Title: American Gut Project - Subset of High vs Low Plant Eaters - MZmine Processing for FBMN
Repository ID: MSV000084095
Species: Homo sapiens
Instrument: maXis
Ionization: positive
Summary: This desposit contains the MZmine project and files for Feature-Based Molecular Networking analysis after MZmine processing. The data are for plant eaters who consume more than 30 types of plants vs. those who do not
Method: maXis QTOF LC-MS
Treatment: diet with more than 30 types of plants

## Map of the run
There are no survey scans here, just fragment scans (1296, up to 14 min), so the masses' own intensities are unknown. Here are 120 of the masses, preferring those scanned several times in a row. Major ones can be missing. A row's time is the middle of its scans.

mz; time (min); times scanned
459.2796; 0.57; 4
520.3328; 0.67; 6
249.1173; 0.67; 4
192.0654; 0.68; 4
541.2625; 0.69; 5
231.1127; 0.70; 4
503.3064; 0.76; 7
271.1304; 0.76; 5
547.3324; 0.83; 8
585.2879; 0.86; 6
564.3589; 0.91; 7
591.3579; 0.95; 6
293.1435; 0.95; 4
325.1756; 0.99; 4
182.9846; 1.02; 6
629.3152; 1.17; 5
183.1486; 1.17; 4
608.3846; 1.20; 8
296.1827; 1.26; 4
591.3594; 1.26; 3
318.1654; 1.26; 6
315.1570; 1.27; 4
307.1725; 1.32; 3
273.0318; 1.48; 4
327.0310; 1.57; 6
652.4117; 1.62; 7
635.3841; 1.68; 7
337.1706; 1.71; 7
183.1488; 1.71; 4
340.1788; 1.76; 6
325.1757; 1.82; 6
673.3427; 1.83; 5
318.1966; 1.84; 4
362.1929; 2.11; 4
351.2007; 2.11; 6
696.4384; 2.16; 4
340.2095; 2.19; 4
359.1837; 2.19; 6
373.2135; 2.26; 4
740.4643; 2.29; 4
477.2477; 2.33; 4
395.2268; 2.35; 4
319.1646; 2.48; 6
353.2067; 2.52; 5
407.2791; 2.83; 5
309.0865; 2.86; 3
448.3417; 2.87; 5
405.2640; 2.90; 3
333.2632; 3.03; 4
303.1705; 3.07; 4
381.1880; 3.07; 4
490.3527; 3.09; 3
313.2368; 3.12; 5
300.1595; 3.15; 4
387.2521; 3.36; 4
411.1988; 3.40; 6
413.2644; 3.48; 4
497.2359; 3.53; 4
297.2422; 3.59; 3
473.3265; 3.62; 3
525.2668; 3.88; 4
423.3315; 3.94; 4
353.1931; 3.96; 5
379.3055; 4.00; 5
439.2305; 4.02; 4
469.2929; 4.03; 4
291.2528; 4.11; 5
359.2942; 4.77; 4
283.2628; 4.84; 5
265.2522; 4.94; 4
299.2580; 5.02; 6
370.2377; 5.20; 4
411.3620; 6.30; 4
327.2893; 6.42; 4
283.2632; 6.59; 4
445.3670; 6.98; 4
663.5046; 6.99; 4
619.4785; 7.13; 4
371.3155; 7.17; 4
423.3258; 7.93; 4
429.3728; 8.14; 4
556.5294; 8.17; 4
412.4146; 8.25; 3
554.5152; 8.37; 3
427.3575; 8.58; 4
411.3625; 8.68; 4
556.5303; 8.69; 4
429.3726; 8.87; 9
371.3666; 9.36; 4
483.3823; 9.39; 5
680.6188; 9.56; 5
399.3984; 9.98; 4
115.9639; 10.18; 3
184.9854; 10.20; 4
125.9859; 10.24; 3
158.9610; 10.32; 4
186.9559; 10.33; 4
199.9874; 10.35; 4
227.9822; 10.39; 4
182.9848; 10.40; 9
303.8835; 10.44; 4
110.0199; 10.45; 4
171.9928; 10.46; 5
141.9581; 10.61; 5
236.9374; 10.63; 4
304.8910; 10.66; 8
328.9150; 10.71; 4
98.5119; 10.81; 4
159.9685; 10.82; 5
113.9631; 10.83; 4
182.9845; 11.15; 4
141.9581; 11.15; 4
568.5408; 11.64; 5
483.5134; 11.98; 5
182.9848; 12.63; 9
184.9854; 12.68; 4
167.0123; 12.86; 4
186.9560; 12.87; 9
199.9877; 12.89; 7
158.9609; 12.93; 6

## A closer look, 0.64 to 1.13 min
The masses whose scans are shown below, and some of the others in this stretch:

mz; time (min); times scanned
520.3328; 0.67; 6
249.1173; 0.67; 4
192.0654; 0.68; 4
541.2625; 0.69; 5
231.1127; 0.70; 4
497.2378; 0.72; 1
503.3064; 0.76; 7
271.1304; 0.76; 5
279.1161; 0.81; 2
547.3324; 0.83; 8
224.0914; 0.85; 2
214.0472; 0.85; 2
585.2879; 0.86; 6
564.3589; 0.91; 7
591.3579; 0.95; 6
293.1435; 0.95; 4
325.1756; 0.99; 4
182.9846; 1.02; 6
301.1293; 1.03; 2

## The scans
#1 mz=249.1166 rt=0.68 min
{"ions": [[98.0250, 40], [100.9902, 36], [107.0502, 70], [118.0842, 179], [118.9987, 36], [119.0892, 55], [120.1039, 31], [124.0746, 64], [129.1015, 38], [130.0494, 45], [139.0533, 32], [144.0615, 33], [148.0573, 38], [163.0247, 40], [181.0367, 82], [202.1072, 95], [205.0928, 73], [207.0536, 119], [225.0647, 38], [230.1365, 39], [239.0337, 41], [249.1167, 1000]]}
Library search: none. No formula scored well.

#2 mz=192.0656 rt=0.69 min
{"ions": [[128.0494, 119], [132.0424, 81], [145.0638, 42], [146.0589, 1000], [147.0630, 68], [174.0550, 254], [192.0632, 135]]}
[M+H]+ of C10H9NO3, probably (2-oxo-2,3-dihydro-1H-indol-3-yl)acetic acid, O=C(O)CC1C(O)=Nc2ccccc21. This scan alone may not settle the call.
Peaks:
  128.0494 C9H6N+ loss of CH2O2 + H2O
  146.0589 C9H8NO+ loss of CH2O2
  174.0550 C10H8NO2+ loss of H2O
  192.0632 C10H10NO3+ (precursor)
Chance of each structure for C10H9NO3 [M+H]+:
  73% (2-oxo-2,3-dihydro-1H-indol-3-yl)acetic acid, O=C(O)CC1C(O)=Nc2ccccc21
  3% 4-hydroxy-1,2-dihydroquinoline-2-carboxylic acid, O=C(O)C1C=C(O)c2ccccc2N1
  24% something else

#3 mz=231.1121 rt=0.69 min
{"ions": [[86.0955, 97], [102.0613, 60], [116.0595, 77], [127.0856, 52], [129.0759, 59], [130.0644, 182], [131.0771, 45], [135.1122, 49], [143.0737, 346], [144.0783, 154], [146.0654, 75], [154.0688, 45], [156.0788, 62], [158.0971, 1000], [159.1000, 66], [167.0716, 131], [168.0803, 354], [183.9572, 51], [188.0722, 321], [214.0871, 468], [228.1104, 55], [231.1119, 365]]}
The ion is C13H15N2O2+. This scan alone may not settle the call.

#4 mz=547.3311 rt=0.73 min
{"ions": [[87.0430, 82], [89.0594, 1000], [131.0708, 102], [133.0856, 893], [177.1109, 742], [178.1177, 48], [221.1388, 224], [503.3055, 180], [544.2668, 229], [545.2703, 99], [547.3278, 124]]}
[M+H]+ of C24H50O13; best candidate, uncertain: dodecaethylene glycol, OCCOCCOCCOCCOCCOCCOCCOCCOCCOCCOCCOCCO. Likely class: Organooxygen compounds.
Peaks:
  87.0430 C4H7O2+
  89.0594 C4H9O2+
  131.0708 C6H11O3+
  133.0856 C6H13O3+
  177.1109 C8H17O4+
  503.3055 C22H47O12+ loss of C2H4O
  547.3278 C24H51O13+ (precursor)
Chance of each structure for C24H50O13 [M+H]+:
  67% dodecaethylene glycol, OCCOCCOCCOCCOCCOCCOCCOCCOCCOCCOCCOCCO
  33% something else

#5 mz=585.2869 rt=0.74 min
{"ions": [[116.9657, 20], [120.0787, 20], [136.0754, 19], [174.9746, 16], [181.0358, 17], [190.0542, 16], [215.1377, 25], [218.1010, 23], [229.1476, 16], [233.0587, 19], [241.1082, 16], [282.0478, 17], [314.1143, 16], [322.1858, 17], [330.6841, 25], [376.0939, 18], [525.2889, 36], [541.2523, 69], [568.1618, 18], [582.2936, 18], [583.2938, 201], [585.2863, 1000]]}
Elutes with scan 4, and the two masses fit one molecule, C24H50O13, as [M+H]+ there and [M+K]+ here. That would make the ion C24H50KO13+.

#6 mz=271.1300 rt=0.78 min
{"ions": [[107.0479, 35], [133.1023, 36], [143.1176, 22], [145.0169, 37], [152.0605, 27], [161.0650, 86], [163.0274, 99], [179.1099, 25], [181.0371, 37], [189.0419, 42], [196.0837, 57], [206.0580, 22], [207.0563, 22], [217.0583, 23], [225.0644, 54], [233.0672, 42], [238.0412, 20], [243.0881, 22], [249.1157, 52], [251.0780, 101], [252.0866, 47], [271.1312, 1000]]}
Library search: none. No formula scored well. Fragments with one fitting formula: 143.1176 C7H15N2O+.

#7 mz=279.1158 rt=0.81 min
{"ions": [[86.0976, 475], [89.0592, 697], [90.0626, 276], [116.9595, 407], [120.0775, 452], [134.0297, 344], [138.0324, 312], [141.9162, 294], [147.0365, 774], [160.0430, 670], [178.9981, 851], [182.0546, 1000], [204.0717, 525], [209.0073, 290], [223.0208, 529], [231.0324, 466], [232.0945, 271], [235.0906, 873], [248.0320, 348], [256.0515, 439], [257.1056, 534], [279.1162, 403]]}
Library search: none. No formula scored well. Fragments with one fitting formula: 89.0592 C4H9O2+. Often a marker: 89.0592 (polyethylene glycol unit); isomers are possible.

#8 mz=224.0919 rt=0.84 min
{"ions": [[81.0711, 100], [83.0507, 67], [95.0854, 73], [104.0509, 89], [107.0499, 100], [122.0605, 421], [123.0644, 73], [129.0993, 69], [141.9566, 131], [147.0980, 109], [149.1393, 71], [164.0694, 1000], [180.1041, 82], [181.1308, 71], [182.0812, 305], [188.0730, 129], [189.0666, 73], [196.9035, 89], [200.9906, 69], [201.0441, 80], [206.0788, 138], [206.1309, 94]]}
C11H14NO4+; most likely C11H13NO4 as [M+H]+. No structure assigned.
Peaks:
  95.0854 C7H11+
  122.0605 C7H8NO+
  164.0694 C9H10NO2+ loss of C2H4O2
  182.0812 C9H12NO3+ loss of C2H2O

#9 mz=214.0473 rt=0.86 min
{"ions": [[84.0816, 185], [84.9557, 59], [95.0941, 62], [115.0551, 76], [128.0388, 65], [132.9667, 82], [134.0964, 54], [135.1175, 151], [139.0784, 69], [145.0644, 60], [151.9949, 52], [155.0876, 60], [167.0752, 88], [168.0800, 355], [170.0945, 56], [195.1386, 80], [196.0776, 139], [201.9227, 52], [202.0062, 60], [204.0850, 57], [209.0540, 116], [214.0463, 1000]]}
The ion is C10H9NNaO3+. Another ion of the same compound would help confirm this.

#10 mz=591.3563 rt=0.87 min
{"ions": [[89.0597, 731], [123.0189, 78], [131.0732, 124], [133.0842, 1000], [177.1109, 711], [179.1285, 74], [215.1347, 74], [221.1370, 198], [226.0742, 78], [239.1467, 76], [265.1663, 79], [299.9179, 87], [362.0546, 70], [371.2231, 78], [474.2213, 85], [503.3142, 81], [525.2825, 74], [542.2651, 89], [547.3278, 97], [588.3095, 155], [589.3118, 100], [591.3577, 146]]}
Best ion formula, uncertain: C26H55O14+.
Peaks:
  89.0597 C4H9O2+
  177.1109 C8H17O4+
  221.1370 C10H21O5+
  591.3577 C26H55O14+ (precursor)

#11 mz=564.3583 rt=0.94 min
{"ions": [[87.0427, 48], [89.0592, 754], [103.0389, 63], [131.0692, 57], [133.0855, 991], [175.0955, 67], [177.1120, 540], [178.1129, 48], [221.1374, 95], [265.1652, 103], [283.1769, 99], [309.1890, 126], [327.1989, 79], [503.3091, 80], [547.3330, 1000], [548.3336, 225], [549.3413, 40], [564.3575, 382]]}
This mass peaks at the same time as that of scan 4, and the two masses fit one molecule, C24H50O13, as [M+H]+ there and [M+NH4]+ here. C24H50O13, seen as [M+NH4]+; assigned to dodecaethylene glycol, OCCOCCOCCOCCOCCOCCOCCOCCOCCOCCOCCOCCO.
Peaks:
  89.0592 C4H9O2+
  103.0389 C4H7O3+
  131.0692 C6H11O3+
  133.0855 C6H13O3+
  175.0955 C8H15O4+
  177.1120 C8H17O4+
  221.1374 C10H21O5+
  309.1890 C14H29O7+
  564.3575 C24H54NO13+ (precursor)
Chance of each structure for C24H50O13 [M+NH4]+:
  97% dodecaethylene glycol, OCCOCCOCCOCCOCCOCCOCCOCCOCCOCCOCCOCCO
  3% something else

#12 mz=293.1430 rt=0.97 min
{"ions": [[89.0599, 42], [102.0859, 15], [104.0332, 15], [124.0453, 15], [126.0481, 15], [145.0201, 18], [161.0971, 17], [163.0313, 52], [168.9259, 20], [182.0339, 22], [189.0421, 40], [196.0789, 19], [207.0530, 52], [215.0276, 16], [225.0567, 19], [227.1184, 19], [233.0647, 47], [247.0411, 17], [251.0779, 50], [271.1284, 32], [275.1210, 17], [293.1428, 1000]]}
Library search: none. No formula scored well. Fragments with one fitting formula: 104.0332 C3H6NO3+, 89.0599 C4H9O2+. Often a marker: 89.0599 (polyethylene glycol unit); isomers are possible.

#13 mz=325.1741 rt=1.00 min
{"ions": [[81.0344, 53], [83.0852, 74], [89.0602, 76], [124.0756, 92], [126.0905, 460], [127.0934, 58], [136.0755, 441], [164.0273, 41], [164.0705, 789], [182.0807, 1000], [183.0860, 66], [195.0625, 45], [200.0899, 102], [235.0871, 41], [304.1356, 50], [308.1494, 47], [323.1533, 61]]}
Best ion formula, uncertain: C16H25N2O5+. This spectrum alone may not be enough to confirm it.
Peaks:
  83.0852 C6H11+
  89.0602 C4H9O2+
  124.0756 C7H10NO+
  126.0905 C7H12NO+
  136.0755 C8H10NO+
  164.0705 C9H10NO2+
  182.0807 C9H12NO3+
  308.1494 C16H22NO5+ loss of NH3

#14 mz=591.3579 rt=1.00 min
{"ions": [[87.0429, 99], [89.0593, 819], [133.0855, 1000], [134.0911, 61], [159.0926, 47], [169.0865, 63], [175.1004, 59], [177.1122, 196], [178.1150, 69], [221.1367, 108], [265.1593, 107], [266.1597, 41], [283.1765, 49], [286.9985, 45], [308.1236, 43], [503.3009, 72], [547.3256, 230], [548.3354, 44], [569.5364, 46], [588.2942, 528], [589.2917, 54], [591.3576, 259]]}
[M+H]+ of C26H54O14, probably HO-PEG13-OH, OCCOCCOCCOCCOCCOCCOCCOCCOCCOCCOCCOCCOCCO. Likely class: Organooxygen compounds.
Peaks:
  87.0429 C4H7O2+
  89.0593 C4H9O2+
  133.0855 C6H13O3+
  177.1122 C8H17O4+
  221.1367 C10H21O5+
  591.3576 C26H55O14+ (precursor)
Chance of each structure for C26H54O14 [M+H]+:
  85% HO-PEG13-OH, OCCOCCOCCOCCOCCOCCOCCOCCOCCOCCOCCOCCOCCO
  15% something else

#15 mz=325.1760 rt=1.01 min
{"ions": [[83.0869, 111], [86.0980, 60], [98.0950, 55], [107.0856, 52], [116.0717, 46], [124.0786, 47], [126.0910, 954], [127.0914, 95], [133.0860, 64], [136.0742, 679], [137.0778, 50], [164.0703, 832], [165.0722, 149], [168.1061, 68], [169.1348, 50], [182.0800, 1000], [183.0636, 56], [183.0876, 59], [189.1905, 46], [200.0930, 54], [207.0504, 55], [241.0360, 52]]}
Best ion formula, uncertain: C16H25N2O5+. This spectrum alone may not be enough to confirm it.
Peaks:
  107.0856 C8H11+
  126.0910 C7H12NO+
  133.0860 C6H13O3+
  164.0703 C9H10NO2+
  182.0800 C9H12NO3+

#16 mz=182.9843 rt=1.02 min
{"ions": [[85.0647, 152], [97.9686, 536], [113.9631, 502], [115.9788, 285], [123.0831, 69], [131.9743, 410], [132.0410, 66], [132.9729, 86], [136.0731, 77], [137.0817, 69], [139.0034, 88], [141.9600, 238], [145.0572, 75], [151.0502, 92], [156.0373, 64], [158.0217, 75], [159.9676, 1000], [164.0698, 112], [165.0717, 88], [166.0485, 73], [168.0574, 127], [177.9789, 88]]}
Likely inorganic or metal-containing ion.

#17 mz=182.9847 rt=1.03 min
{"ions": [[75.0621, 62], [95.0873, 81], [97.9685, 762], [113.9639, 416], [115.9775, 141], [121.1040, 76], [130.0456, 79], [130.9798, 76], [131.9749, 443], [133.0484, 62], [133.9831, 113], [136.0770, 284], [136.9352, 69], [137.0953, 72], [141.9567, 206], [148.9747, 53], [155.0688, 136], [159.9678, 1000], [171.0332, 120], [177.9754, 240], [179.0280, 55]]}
Likely inorganic or metal-containing ion.

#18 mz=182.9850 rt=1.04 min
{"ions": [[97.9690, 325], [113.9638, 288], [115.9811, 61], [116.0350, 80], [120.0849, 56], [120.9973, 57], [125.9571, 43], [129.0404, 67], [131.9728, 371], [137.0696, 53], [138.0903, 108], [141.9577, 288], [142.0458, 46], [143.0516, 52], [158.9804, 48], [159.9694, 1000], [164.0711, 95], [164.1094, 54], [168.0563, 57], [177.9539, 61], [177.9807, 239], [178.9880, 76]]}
Likely inorganic or metal-containing ion.

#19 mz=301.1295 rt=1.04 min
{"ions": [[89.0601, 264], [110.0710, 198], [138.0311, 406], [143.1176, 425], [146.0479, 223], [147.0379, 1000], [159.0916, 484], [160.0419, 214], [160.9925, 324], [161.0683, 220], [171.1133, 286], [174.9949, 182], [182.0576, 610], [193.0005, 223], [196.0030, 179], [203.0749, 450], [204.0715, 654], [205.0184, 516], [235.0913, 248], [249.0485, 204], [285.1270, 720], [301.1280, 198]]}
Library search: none. No formula scored well. Fragments with one fitting formula: 159.0916 C10H11N2+, 143.1176 C7H15N2O+, 110.0710 C5H8N3+, 89.0601 C4H9O2+. Often a marker: 159.0916 (tryptophan immonium), 110.0710 (histidine immonium), 89.0601 (polyethylene glycol unit); isomers are possible.

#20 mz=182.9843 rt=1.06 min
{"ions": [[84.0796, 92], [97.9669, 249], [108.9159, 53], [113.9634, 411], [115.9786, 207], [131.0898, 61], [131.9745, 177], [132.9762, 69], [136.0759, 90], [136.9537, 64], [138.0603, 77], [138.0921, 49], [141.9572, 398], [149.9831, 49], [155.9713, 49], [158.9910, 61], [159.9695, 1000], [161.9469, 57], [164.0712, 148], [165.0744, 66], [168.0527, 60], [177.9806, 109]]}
Likely inorganic or metal-containing ion.

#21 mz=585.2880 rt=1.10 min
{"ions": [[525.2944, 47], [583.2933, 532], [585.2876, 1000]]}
Elutes with scan 11, and together they fit one molecule, C24H50O13, as [M+NH4]+ there and [M+K]+ here. The ion is then C24H50KO13+.

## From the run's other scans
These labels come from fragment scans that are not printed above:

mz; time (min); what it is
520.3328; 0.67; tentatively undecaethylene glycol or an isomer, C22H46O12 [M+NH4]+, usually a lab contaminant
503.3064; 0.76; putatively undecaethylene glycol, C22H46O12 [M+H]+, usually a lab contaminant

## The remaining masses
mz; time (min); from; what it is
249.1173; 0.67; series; probably a PEG-type polymer or detergent, one of a series with steps of C2H4O
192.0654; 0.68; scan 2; likely (2-oxo-2,3-dihydro-1H-indol-3-yl)acetic acid, C10H9NO3 [M+H]+
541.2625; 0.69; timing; probably [M+K]+ of the molecule that gives 503.3064 (putatively undecaethylene glycol), usually a lab contaminant
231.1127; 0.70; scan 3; probably C13H15N2O2+
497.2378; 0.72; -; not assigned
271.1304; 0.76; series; probably a PEG-type polymer or detergent, one of a series with steps of C2H4O
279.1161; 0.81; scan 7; not assigned
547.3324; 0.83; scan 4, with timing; probably [M+H]+ of the molecule that gives 564.3589 (dodecaethylene glycol), usually a lab contaminant
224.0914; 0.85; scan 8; probably C11H13NO4 [M+H]+
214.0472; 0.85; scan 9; probably C10H9NNaO3+
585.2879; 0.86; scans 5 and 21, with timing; probably [M+K]+ of the molecule that gives 564.3589 (dodecaethylene glycol), usually a lab contaminant
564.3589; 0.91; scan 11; dodecaethylene glycol, C24H50O13 [M+NH4]+, usually a lab contaminant
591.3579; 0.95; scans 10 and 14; likely HO-PEG13-OH, C26H54O14 [M+H]+, usually a lab contaminant
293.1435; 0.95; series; probably a PEG-type polymer or detergent, one of a series with steps of C2H4O
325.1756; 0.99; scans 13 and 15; tentatively C16H25N2O5+
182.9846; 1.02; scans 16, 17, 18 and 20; probably an inorganic or metal-containing ion
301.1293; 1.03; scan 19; not assigned

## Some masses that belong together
- At 0.76 min, 2 masses probably come from one molecule, putatively undecaethylene glycol (C22H46O12), usually a lab contaminant: 503.3064 [M+H]+ and 541.2625 [M+K]+.
- At 0.91 min, 3 masses probably come from one molecule, dodecaethylene glycol (C24H50O13), usually a lab contaminant: 564.3589 [M+NH4]+, 547.3324 [M+H]+ and 585.2879 [M+K]+.